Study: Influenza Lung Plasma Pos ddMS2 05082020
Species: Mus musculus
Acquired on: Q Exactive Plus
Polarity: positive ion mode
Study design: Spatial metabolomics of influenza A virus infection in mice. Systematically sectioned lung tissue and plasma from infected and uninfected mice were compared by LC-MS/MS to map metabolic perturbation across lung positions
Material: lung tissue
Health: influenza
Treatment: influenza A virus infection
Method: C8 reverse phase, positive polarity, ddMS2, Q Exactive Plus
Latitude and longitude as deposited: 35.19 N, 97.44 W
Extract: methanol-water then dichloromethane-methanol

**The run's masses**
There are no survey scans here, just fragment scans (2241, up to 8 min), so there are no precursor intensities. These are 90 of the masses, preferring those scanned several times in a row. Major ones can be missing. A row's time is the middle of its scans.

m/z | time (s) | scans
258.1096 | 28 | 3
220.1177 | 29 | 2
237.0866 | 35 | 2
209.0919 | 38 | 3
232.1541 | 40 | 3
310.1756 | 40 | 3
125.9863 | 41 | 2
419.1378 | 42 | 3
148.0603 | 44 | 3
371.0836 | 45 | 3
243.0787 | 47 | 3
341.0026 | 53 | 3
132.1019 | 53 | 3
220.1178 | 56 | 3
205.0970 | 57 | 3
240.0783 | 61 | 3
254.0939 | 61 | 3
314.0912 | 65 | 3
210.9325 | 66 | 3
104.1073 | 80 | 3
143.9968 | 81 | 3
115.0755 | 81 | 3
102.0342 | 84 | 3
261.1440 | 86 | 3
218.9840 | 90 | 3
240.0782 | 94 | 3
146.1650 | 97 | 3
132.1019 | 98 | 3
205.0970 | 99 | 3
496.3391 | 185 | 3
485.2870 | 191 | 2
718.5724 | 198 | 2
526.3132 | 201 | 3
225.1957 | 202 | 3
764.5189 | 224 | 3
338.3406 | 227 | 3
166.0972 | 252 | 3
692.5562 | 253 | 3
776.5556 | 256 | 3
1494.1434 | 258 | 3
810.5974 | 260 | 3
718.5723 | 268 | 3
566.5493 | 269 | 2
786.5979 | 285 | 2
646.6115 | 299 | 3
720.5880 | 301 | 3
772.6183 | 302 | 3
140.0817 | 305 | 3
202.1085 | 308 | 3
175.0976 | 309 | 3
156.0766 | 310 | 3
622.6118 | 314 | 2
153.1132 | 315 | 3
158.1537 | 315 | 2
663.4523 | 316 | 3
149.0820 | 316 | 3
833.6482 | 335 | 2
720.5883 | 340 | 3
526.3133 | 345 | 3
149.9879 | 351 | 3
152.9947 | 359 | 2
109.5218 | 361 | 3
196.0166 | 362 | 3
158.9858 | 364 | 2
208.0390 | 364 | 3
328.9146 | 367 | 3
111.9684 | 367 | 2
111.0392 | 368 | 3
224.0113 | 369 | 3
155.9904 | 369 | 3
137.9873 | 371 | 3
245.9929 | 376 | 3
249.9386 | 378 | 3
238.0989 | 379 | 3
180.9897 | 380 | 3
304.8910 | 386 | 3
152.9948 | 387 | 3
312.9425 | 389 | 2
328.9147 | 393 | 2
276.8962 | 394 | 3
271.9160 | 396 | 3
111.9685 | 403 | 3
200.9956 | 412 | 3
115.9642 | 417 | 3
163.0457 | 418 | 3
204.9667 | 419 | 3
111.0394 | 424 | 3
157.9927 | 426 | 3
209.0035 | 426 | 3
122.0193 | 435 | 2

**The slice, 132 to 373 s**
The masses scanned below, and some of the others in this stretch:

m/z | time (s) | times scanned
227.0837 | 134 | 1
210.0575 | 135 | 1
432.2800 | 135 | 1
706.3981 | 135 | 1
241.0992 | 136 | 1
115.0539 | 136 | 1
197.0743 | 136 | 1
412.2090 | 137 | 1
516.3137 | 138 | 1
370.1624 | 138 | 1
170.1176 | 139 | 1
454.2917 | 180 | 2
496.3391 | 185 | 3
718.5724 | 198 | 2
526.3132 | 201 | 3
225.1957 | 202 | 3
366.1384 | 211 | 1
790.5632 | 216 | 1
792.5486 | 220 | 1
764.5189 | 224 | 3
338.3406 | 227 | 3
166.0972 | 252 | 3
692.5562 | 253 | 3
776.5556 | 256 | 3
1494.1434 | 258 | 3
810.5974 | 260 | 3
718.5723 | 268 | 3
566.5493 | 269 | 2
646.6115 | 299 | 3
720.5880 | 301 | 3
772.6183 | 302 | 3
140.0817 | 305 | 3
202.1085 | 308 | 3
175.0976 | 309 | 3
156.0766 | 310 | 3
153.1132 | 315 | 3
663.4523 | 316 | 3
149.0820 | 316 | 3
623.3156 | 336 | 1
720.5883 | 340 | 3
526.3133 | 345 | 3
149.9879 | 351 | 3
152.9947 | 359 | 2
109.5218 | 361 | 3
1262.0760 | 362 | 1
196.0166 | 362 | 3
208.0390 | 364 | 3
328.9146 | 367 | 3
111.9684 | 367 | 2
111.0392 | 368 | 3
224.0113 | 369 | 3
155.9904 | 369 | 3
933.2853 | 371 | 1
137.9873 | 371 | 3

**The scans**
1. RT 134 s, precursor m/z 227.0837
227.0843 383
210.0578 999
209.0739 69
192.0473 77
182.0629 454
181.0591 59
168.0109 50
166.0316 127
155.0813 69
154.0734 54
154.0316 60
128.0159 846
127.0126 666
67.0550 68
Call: Reads as iron adduct ion (FeC9H19N2O+).

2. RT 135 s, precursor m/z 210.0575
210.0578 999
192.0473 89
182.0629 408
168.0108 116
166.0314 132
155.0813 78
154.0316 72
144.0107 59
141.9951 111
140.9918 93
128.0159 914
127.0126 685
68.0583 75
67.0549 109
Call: Reads as iron adduct ion (FeC9H16NO+).

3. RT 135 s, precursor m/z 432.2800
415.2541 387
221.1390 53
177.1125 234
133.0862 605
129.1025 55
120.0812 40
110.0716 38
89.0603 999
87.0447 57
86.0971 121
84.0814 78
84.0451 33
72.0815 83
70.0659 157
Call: Likely Nonaethylene glycol, OCCOCCOCCOCCOCCOCCOCCOCCOCCO (C18H38O10, [M+NH4]+).
Possible structures for C18H38O10 [M+NH4]+ (probability): Nonaethylene glycol, OCCOCCOCCOCCOCCOCCOCCOCCOCCO 0.86; other 0.14
Fragment ions: 87.0447: C4H7O2+; 89.0603: C4H9O2+ from *CCOCCO; 133.0862: C6H13O3+ from *CCOCCOCCO; 177.1125: C8H17O4+ from *CCOCCOCCOCCO; 221.1390: C10H21O5+ from *CCOCCOCCOCCOCCO; 415.2541: C18H39O10+ (NH3 lost)

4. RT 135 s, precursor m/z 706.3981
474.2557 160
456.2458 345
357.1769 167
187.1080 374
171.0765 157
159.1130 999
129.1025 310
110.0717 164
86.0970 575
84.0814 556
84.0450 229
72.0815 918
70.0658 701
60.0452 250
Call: Best ion formula, uncertain: C30H56N7O12+. A better scan would help confirm this.
Possible structures for C30H55N7O12 [M+H]+ (probability): CC(C)CC(NC(=O)C(NC(=O)C(CO)NC(=O)C(NC(=O)C(NC(=O)C(N)CO)C(C)C)C(C)O)C(C)C)C(=O)NC(C(=O)O)C(C)O (in silico) 0.11; other 0.89
Fragment ions: 60.0452: C2H6NO+; 70.0658: C4H8N+; 72.0815: C4H10N+; 84.0450: C4H6NO+; 84.0814: C5H10N+; 86.0970: C5H12N+; 110.0717: C5H8N3+; 129.1025: C6H13N2O+; 159.1130: C7H15N2O2+; 171.0765: C7H11N2O3+; 187.1080: C8H15N2O3+

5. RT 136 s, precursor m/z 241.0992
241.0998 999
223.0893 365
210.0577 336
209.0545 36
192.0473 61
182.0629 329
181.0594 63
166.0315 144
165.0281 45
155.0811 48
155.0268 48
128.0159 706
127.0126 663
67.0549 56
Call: Reads as iron adduct ion (FeC10H21N2O+).

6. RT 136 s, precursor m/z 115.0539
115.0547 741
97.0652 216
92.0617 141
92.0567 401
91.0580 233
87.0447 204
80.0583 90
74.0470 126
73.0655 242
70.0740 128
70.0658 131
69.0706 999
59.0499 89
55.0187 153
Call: Unknown.

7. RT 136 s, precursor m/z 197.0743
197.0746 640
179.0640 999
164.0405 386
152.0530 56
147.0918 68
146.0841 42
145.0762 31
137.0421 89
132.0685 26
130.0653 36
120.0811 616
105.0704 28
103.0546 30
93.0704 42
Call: Neutral losses: H2O to 179.0640. Formula candidates: C9H13N2OS+, score 0.82. If right, neutral C9H12N2OS, [M+H]+. Assuming C9H13N2OS+: assigned ions: 179.0640 C9H11N2S+, 152.0530 C8H10NS+, 147.0918 C9H11N2+, 137.0421 C8H9S+, 120.0811 C8H10N+, 93.0704 C7H9+.

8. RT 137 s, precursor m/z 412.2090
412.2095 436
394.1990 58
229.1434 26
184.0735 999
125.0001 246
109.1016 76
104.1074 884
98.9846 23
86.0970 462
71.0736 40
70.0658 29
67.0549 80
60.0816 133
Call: A weak lead: LPC 9:1;O, C17H34NO8P, [M+H]+.
Fragment ions: 60.0816: C3H10N+; 67.0549: C5H7+; 86.0970: C5H12N+; 104.1074: C5H14NO+; 109.1016: C8H13+; 125.0001: C2H6O4P+; 184.0735: C5H15NO4P+; 394.1990: C17H33NO7P+ (H2O lost); 412.2095: C17H35NO8P+ (precursor)

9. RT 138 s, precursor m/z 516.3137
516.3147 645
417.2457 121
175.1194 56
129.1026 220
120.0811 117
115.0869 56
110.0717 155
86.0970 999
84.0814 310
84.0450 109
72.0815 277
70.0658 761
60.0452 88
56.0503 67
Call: Likely formula C22H41N7O7 ([M+H]+, ion C22H42N7O7+). A better scan would help confirm this.
Fragment ions: 56.0503: C3H6N+; 60.0452: C2H6NO+; 70.0658: C4H8N+; 72.0815: C4H10N+; 84.0450: C4H6NO+; 84.0814: C5H10N+; 86.0970: C5H12N+; 110.0717: C5H8N3+; 115.0869: C5H11N2O+; 120.0811: C8H10N+; 129.1026: C6H13N2O+; 175.1194: C6H15N4O2+; 417.2457: C17H33N6O6+ (C5H9NO lost); 516.3147: C22H42N7O7+ (precursor)

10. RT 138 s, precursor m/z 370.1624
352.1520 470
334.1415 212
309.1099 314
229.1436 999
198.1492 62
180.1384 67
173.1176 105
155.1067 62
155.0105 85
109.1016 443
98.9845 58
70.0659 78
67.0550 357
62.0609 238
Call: A weak lead: LPE 9:1;O, C14H28NO8P, [M+H]+.
Fragment ions: 62.0609: C2H8NO+; 67.0550: C5H7+; 70.0659: C4H8N+; 98.9845: H4O4P+; 109.1016: C8H13+; 155.0105: C3H8O5P+; 155.1067: C9H15O2+; 173.1176: C9H17O3+ (C5H12NO5P lost); 180.1384: C11H18NO+; 198.1492: C11H20NO2+ (C3H9O6P lost); 229.1436: C12H21O4+ (C2H8NO4P lost); 309.1099: C12H22O7P+ (C2H7NO lost); 334.1415: C14H25NO6P+ (2 H2O lost); 352.1520: C14H27NO7P+ (H2O lost)

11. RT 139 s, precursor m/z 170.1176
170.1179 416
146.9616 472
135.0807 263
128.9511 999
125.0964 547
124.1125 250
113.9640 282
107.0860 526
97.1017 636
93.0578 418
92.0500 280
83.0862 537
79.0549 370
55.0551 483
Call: The ion is C9H16NO2+.
Fragment ions: 55.0551: C4H7+ (C5H9NO2 lost); 79.0549: C6H7+ (C3H9NO2 lost); 83.0862: C6H11+ (C3H5NO2 lost); 92.0500: C6H6N+; 93.0578: C6H7N+•; 97.1017: C7H13+ (C2H3NO2 lost); 107.0860: C8H11+ (CH5NO2 lost); 124.1125: C8H14N+ (CH2O2 lost); 125.0964: C8H13O+ (CH3NO lost); 135.0807: C9H11O+ (H2O + NH3 lost); 170.1179: C9H16NO2+ (precursor)

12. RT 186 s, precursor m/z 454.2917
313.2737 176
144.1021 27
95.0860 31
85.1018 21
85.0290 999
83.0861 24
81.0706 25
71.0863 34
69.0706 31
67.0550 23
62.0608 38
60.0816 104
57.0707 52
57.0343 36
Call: Probably LPE 16:0, C21H44NO7P, as [M+H]+.
Fragment ions: 57.0707: C4H9+; 60.0816: C3H10N+; 85.0290: C4H5O2+; 313.2737: C19H37O3+ (C2H8NO4P lost)

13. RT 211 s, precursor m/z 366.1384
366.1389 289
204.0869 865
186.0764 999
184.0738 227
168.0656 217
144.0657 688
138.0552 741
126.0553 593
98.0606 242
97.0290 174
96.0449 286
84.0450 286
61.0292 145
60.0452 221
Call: The ion is C14H24NO10+.
Fragment ions: 60.0452: C2H6NO+; 61.0292: C2H5O2+; 84.0450: C4H6NO+; 96.0449: C5H6NO+; 97.0290: C5H5O2+; 98.0606: C5H8NO+; 126.0553: C6H8NO2+; 138.0552: C7H8NO2+; 144.0657: C6H10NO3+; 168.0656: C8H10NO3+ (C6H14O7 lost); 186.0764: C8H12NO4+ (C6H12O6 lost); 204.0869: C8H14NO5+ (C6H10O5 lost); 366.1389: C14H24NO10+ (precursor)

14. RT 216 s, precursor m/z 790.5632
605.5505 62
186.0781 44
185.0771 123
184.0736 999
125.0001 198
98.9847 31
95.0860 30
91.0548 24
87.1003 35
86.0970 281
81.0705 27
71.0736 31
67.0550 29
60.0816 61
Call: Likely formula C42H80NO10P ([M+H]+, ion C42H81NO10P+).
Fragment ions: 60.0816: C3H10N+; 86.0970: C5H12N+; 125.0001: C2H6O4P+; 184.0736: C5H15NO4P+; 605.5505: C39H73O4+ (C3H8NO6P lost)

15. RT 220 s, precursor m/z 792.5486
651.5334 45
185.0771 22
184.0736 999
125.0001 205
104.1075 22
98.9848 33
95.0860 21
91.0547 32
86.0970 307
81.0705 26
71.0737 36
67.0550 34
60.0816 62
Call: The ion is C45H79NO8P+. Class: Glycerophospholipids.
Fragment ions: 60.0816: C3H10N+; 86.0970: C5H12N+; 125.0001: C2H6O4P+; 184.0736: C5H15NO4P+

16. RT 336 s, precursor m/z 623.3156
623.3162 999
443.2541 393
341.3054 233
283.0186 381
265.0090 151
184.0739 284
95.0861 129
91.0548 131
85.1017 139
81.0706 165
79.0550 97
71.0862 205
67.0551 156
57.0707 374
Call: Neutral losses: C6H12O6 to 443.2541. Formula candidates: C31H47N2O11+, score 0.56. If right, neutral C31H46N2O11, [M+H]+. Assuming C31H47N2O11+: peaks explained: 443.2541 C25H35N2O5+, 341.3054 C21H41O3+, 95.0861 C7H11+, 91.0548 C7H7+, 85.1017 C6H13+, 81.0706 C6H9+, 79.0550 C6H7+, 71.0862 C5H11+, 67.0551 C5H7+, 57.0707 C4H9+.

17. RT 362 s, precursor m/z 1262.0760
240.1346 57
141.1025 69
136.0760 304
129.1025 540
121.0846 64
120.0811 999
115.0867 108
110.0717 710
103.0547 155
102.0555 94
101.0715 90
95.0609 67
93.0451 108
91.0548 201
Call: Fragments with one fitting formula: 120.0811 C8H10N+, 115.0867 C5H11N2O+, 110.0717 C5H8N3+, 103.0547 C8H7+, 102.0555 C4H8NO2+, 101.0715 C4H9N2O+, 95.0609 C5H7N2+, 93.0451 C5H5N2+, 91.0548 C7H7+. Possible markers: 120.0811 (phenylalanine immonium), 110.0717 (histidine immonium), 91.0548 (benzyl or tropylium).

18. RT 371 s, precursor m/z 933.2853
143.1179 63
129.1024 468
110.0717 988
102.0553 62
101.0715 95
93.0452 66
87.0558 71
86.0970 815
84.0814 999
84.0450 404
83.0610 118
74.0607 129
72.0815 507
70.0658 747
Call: Fragments with one fitting formula: 110.0717 C5H8N3+, 102.0553 C4H8NO2+, 101.0715 C4H9N2O+, 93.0452 C5H5N2+, 87.0558 C3H7N2O+, 86.0970 C5H12N+, 84.0814 C5H10N+, 84.0450 C4H6NO+, 83.0610 C4H7N2+, 74.0607 C3H8NO+, 72.0815 C4H10N+, 70.0658 C4H8N+. Possible markers: 110.0717 (histidine immonium), 86.0970 (leucine or isoleucine immonium), 84.0814 (lysine or pipecolate immonium).

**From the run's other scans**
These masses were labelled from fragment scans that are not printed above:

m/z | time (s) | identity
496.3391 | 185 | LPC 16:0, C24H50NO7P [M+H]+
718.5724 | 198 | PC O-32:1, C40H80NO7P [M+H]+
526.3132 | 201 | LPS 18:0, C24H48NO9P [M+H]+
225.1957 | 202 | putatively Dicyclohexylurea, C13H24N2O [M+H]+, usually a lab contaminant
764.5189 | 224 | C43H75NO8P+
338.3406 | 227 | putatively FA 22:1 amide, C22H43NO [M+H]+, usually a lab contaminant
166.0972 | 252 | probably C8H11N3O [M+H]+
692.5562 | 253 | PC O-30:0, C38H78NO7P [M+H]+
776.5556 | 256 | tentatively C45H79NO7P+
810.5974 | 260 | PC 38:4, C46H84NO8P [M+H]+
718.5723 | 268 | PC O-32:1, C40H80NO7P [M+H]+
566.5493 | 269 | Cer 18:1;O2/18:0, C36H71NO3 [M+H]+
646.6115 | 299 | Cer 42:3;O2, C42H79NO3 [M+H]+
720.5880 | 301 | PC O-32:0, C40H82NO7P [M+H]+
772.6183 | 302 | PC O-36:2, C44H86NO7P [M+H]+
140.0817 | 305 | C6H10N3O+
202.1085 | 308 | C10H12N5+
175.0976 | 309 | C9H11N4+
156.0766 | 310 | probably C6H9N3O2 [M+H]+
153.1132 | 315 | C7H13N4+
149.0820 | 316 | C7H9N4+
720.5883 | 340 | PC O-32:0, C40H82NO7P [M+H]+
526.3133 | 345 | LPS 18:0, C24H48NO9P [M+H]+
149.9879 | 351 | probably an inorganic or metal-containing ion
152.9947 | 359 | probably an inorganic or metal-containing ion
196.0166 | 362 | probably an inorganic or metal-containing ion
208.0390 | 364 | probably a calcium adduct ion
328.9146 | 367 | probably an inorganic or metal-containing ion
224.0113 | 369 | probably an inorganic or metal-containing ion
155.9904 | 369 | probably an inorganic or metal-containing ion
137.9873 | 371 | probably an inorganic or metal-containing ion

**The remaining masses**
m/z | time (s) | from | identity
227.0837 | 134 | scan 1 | probably an iron adduct ion
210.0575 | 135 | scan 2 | probably an iron adduct ion
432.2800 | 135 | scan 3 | likely Nonaethylene glycol, C18H38O10 [M+NH4]+, usually a lab contaminant
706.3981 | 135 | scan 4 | tentatively C30H56N7O12+
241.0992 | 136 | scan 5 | probably an iron adduct ion
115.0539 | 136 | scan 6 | no label
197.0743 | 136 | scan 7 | no label
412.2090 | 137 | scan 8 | tentatively LPC 9:1;O, C17H34NO8P [M+H]+
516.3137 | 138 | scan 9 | probably C22H41N7O7 [M+H]+
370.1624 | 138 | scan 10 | tentatively LPE 9:1;O, C14H28NO8P [M+H]+
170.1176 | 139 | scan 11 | C9H16NO2+
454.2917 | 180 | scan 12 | likely LPE 16:0, C21H44NO7P [M+H]+
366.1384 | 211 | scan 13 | C14H24NO10+
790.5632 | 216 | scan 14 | probably C42H80NO10P [M+H]+
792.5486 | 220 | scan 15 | C45H79NO8P+
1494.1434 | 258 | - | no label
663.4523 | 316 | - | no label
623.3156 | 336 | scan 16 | no label
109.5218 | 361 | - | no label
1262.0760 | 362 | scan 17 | no label
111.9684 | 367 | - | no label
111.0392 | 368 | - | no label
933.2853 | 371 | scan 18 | no label